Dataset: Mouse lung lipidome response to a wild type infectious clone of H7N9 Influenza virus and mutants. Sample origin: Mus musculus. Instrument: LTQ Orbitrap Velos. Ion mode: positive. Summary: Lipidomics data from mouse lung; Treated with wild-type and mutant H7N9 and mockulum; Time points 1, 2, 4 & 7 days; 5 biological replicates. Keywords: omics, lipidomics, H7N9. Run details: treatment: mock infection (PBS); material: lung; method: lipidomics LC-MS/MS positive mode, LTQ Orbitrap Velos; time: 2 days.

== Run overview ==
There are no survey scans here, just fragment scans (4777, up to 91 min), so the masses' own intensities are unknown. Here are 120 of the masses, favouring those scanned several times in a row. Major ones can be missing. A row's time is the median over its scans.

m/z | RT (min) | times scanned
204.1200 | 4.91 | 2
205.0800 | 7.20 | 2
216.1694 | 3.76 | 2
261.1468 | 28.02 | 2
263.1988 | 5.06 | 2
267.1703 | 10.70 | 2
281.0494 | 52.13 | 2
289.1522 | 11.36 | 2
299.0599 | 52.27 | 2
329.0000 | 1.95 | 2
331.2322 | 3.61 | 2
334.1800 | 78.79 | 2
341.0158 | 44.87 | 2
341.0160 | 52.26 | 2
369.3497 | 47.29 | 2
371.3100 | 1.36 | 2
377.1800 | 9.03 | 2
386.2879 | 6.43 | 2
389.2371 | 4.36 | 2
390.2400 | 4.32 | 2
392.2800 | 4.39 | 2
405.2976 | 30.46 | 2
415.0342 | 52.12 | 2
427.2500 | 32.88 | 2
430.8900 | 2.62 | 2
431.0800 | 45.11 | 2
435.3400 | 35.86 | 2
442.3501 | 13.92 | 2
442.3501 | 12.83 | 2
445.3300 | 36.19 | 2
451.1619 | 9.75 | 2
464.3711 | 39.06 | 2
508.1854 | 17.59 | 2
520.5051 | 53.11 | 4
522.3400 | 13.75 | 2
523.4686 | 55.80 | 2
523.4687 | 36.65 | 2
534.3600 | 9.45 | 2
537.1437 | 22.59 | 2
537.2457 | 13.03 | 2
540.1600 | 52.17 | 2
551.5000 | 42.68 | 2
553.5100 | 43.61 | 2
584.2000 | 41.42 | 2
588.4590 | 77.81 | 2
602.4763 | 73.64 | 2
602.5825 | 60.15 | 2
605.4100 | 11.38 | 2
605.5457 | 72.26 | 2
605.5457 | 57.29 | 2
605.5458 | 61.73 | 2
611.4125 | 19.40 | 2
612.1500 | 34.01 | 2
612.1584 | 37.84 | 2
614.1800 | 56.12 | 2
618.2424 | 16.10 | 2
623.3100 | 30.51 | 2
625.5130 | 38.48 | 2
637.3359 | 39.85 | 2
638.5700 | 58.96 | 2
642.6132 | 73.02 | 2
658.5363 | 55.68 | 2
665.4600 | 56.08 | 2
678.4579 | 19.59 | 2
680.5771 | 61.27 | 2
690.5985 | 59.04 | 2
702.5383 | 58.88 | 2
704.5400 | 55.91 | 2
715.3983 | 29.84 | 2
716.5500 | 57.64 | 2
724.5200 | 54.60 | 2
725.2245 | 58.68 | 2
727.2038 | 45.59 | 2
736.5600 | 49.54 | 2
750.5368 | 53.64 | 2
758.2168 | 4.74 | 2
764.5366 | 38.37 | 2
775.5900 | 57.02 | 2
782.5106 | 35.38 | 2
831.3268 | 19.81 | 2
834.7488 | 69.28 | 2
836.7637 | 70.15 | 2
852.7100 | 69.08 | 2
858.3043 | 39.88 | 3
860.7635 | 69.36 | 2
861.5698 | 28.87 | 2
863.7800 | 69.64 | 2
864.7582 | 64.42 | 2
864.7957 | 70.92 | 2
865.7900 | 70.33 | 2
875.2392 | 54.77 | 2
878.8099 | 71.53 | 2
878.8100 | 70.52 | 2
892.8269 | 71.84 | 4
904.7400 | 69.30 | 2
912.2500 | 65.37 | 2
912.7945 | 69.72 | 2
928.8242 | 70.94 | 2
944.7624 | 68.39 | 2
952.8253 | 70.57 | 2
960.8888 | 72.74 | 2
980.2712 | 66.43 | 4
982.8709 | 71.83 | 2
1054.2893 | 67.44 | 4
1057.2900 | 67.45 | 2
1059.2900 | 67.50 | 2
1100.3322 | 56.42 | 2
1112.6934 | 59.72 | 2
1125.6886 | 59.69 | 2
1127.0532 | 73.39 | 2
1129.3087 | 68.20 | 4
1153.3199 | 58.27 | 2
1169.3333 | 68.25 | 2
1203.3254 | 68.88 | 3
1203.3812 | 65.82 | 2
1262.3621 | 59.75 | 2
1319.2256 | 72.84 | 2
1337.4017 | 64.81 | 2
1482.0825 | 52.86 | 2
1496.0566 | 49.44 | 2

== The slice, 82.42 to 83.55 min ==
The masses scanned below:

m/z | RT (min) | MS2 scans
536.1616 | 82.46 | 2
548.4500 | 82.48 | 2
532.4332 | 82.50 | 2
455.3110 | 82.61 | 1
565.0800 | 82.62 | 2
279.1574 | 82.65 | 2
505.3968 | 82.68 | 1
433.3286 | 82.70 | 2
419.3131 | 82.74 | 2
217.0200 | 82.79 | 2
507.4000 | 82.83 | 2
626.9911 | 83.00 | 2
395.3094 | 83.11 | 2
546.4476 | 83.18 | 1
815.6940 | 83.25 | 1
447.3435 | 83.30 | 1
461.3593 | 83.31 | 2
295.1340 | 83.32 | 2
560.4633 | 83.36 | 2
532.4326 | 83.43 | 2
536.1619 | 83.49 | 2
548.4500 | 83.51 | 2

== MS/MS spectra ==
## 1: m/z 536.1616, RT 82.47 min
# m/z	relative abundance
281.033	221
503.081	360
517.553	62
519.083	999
Likely siloxane background ion. A better scan would help confirm this. Estimated probability 0.93.

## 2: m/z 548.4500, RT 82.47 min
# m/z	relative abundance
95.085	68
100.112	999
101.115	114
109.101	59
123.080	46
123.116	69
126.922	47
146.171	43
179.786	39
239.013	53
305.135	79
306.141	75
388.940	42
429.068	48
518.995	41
Fragments with one fitting formula: 123.116 C9H15+, 100.112 C6H14N+, 95.085 C7H11+. Tentative formulas, best first: C30H62NO7+ 0.17.

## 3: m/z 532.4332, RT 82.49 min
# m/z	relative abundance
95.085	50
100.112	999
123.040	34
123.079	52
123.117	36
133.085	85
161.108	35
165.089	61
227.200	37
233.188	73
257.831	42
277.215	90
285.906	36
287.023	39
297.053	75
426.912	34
Tentative formulas, best first: C33H58NO4+ 0.67. Assuming C33H58NO4+: fragments: 277.215 C18H29O2+, 233.188 C16H25O+, 123.079 C8H11O+, 100.112 C6H14N+, 95.085 C7H11+.

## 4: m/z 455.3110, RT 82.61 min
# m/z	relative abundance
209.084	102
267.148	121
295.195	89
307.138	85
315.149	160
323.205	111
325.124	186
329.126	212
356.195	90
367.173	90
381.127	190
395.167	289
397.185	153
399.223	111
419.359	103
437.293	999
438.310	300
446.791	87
Tentative composition C27H44NaO4+. A better scan would help confirm this.

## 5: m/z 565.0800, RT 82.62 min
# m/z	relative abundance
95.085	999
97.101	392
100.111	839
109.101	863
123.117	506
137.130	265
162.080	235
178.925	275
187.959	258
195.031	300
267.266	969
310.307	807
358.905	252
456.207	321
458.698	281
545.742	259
Fragments with one fitting formula: 123.117 C9H15+, 109.101 C8H13+, 100.111 C6H14N+, 97.101 C7H13+, 95.085 C7H11+.

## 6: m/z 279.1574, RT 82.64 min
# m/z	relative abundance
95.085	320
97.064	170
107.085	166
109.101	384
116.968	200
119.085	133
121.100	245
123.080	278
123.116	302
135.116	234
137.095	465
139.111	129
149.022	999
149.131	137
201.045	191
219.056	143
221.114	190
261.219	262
Likely formula C16H22O4 ([M+H]+, ion C16H23O4+). Estimated probability 0.84.
Fragment ions: 149.131 C11H17+ | 149.022 C8H5O3+ | 139.111 C9H15O+ | 137.095 C9H13O+ | 135.116 C10H15+ | 123.116 C9H15+ | 123.080 C8H11O+ | 121.100 C9H13+ | 119.085 C9H11+ | 109.101 C8H13+ | 107.085 C8H11+ | 97.064 C6H9O+ | 95.085 C7H11+

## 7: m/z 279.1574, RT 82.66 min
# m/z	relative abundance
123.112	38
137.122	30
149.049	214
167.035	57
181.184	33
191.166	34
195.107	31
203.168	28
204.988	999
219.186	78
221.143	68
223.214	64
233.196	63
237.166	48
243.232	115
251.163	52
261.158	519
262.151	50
Composition C16H23O4+; not identified further. A better scan would help confirm this. Some main peaks are unassigned, so the spectrum may be mixed.

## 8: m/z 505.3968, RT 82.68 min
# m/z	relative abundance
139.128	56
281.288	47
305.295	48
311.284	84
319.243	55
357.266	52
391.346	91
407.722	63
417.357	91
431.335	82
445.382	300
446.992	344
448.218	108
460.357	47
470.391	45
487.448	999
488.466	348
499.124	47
Tentative composition C30H53N2O4+. A better scan would help confirm this. Some main peaks are unassigned, so the spectrum may be mixed.

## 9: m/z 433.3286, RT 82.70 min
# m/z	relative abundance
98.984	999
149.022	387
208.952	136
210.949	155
Tentative composition C27H45O4+. Some main peaks are unassigned, so the spectrum may be mixed.

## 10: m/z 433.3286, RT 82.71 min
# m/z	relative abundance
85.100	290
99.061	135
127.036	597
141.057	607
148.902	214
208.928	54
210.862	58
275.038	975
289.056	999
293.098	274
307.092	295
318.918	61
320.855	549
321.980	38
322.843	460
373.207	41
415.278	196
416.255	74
Tentative composition C27H45O4+. A better scan would help confirm this. Some main peaks are unassigned, so the spectrum may be mixed.

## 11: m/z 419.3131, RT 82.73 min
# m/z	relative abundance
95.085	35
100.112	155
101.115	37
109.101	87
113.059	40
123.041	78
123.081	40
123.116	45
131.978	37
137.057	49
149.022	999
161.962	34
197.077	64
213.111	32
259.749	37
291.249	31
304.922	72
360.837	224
[M+H]+ of C26H42O4; a weak lead is Diisononyl phthalate, CC(C)CCCCCCOC(=O)c1ccccc1C(=O)OCCCCCCC(C)C or something close to it. Estimated probability 0.55.
Fragment ions: 149.022 C8H5O3+ | 123.116 C9H15+ | 123.081 C8H11O+ | 113.059 C6H9O2+ | 109.101 C8H13+
Candidates for C26H42O4 [M+H]+, with the chance of each: Diisononyl phthalate, CC(C)CCCCCCOC(=O)c1ccccc1C(=O)OCCCCCCC(C)C, p=49% | other, p=51%

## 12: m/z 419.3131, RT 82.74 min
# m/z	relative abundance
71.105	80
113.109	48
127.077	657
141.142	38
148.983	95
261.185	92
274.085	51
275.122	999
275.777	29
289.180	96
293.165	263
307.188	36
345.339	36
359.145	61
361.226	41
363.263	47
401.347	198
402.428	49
Tentative composition C26H43O4+. A better scan would help confirm this. Some main peaks are unassigned, so the spectrum may be mixed.

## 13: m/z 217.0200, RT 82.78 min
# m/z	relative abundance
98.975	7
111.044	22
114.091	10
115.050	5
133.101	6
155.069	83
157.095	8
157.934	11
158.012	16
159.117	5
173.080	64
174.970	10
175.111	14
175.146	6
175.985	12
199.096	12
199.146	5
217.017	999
Unassigned.

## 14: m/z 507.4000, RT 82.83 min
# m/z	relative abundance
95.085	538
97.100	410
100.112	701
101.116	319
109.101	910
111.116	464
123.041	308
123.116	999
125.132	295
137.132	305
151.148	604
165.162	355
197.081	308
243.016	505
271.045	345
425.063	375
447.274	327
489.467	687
Fragments with one fitting formula: 151.148 C11H19+, 137.132 C10H17+, 125.132 C9H17+, 123.116 C9H15+, 111.116 C8H15+, 109.101 C8H13+, 100.112 C6H14N+, 97.100 C7H13+, 95.085 C7H11+.

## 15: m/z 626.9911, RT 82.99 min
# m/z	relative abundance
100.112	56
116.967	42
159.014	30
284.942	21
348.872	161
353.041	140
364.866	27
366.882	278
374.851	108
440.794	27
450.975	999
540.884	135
Likely inorganic or metal-containing ion. Estimated probability 0.80.

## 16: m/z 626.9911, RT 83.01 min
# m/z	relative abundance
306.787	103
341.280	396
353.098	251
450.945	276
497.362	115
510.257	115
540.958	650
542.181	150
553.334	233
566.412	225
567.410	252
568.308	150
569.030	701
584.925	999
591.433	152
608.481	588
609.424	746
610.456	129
Likely inorganic or metal-containing ion. A better scan would help confirm this. Estimated probability 0.78.

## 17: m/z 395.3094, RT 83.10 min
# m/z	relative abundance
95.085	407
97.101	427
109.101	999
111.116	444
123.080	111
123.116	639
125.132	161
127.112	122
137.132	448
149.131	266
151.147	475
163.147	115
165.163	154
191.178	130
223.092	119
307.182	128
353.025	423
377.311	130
Fragments with one fitting formula: 165.163 C12H21+, 163.147 C12H19+, 151.147 C11H19+, 149.131 C11H17+, 137.132 C10H17+, 127.112 C8H15O+, 125.132 C9H17+, 123.116 C9H15+, 123.080 C8H11O+, 111.116 C8H15+, 109.101 C8H13+, 97.101 C7H13+, 95.085 C7H11+.

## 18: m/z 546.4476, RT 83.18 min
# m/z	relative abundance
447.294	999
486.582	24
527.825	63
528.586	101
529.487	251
Tentative composition C34H60NO4+. A better scan would help confirm this. Some main peaks are unassigned, so the spectrum may be mixed.

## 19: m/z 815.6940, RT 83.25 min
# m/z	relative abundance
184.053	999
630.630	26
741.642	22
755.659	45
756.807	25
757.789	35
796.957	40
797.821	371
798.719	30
Tentative composition C47H96N2O6P+. A better scan would help confirm this.

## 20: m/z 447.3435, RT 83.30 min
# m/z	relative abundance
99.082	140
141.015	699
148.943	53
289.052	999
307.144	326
Tentative composition C28H47O4+. A better scan would help confirm this. Some main peaks are unassigned, so the spectrum may be mixed.

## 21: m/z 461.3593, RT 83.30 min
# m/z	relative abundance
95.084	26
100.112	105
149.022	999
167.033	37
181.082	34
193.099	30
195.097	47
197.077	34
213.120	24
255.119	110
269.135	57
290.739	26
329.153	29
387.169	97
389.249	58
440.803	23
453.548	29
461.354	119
Tentative composition C29H49O4+. The call may need more than this one scan. Estimated probability 0.53.
Fragment ions: 149.022 C8H5O3+

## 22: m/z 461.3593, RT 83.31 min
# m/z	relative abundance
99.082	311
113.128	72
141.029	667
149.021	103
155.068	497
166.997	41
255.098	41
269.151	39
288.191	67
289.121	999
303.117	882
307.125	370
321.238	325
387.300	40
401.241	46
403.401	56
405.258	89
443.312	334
Composition C29H49O4+; not identified further. A better scan would help confirm this. Some main peaks are unassigned, so the spectrum may be mixed.

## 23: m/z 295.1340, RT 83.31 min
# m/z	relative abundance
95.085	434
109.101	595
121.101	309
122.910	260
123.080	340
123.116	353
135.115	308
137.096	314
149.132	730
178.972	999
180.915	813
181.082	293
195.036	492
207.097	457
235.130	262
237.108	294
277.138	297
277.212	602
Fragments with one fitting formula: 149.132 C11H17+, 137.096 C9H13O+, 123.116 C9H15+, 123.080 C8H11O+, 121.101 C9H13+, 109.101 C8H13+, 95.085 C7H11+.

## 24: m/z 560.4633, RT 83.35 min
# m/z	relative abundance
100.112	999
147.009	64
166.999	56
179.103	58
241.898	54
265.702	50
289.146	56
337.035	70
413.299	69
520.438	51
Tentative composition C35H62NO4+. Estimated probability 0.72.
Fragment ions: 100.112 C6H14N+

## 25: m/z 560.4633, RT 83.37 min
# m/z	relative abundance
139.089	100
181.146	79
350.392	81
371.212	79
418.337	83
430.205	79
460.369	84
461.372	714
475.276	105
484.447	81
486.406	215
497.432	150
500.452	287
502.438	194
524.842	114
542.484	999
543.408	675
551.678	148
Tentative composition C35H62NO4+. A better scan would help confirm this.

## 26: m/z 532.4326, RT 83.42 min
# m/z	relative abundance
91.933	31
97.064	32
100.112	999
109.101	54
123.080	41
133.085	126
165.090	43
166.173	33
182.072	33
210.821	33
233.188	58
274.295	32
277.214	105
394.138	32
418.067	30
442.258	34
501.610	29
Tentative composition C33H58NO4+. A better scan would help confirm this. Estimated probability 0.76.
Fragment ions: 277.214 C18H29O2+ | 233.188 C16H25O+ | 165.090 C10H13O2+ | 123.080 C8H11O+ | 109.101 C8H13+ | 100.112 C6H14N+

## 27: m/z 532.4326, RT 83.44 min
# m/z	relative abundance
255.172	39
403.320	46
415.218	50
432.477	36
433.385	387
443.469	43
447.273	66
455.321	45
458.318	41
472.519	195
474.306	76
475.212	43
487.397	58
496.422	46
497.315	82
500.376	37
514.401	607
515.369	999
Tentative composition C33H58NO4+. A better scan would help confirm this.

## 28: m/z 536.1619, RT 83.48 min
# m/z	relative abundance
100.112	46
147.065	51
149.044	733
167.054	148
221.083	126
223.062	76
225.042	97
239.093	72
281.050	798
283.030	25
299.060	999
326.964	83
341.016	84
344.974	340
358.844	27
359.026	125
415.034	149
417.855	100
Fragments with one fitting formula: 149.044 C5H9O5+, 147.065 C6H11O4+.

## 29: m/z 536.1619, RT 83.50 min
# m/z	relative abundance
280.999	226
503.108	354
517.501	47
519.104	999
Likely siloxane background ion. A better scan would help confirm this. Estimated probability 0.93.

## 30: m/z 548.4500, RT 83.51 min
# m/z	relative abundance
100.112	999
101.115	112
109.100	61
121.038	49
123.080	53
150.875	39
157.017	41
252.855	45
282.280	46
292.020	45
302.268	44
Fragments with one fitting formula: 123.080 C8H11O+, 109.100 C8H13+, 100.112 C6H14N+. Tentative formulas, best first: C30H62NO7+ 0.12.

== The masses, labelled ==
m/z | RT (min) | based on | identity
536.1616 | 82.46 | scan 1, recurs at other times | probably a siloxane background ion (perhaps background, or a peak's tail)
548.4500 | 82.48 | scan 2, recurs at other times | no label (perhaps background, or a peak's tail)
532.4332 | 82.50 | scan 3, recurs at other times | no label (perhaps background, or a peak's tail)
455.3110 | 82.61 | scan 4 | tentatively C27H44NaO4+
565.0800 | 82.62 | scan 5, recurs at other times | no label (perhaps background, or a peak's tail)
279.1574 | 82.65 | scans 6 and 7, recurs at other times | probably C16H22O4 [M+H]+ (perhaps background, or a peak's tail)
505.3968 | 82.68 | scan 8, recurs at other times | tentatively C30H53N2O4+ (the spectrum may be mixed) (perhaps background, or a peak's tail)
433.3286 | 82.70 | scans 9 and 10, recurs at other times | tentatively C27H45O4+ (the spectrum may be mixed) (perhaps background, or a peak's tail)
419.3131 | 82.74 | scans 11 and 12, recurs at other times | tentatively Diisononyl phthalate or an isomer, C26H42O4 [M+H]+, usually a lab contaminant (perhaps background, or a peak's tail)
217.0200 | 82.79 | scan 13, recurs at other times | no label (perhaps background, or a peak's tail)
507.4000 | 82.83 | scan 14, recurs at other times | no label (perhaps background, or a peak's tail)
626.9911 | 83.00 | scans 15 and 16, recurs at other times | probably an inorganic or metal-containing ion (perhaps background, or a peak's tail)
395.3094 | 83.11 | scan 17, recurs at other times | no label (perhaps background, or a peak's tail)
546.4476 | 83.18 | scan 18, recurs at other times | tentatively C34H60NO4+ (the spectrum may be mixed) (perhaps background, or a peak's tail)
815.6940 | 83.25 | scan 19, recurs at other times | tentatively C47H96N2O6P+ (perhaps background, or a peak's tail)
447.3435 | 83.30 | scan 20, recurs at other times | tentatively C28H47O4+ (the spectrum may be mixed) (perhaps background, or a peak's tail)
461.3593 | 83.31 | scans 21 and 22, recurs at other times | tentatively C29H49O4+ (perhaps background, or a peak's tail)
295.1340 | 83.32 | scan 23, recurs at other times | no label (perhaps background, or a peak's tail)
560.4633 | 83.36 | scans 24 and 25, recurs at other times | tentatively C35H62NO4+ (perhaps background, or a peak's tail)
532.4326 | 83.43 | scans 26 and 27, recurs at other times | tentatively C33H58NO4+ (perhaps background, or a peak's tail)
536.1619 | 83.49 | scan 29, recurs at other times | probably a siloxane background ion (perhaps background, or a peak's tail)
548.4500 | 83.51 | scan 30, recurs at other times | no label (perhaps background, or a peak's tail)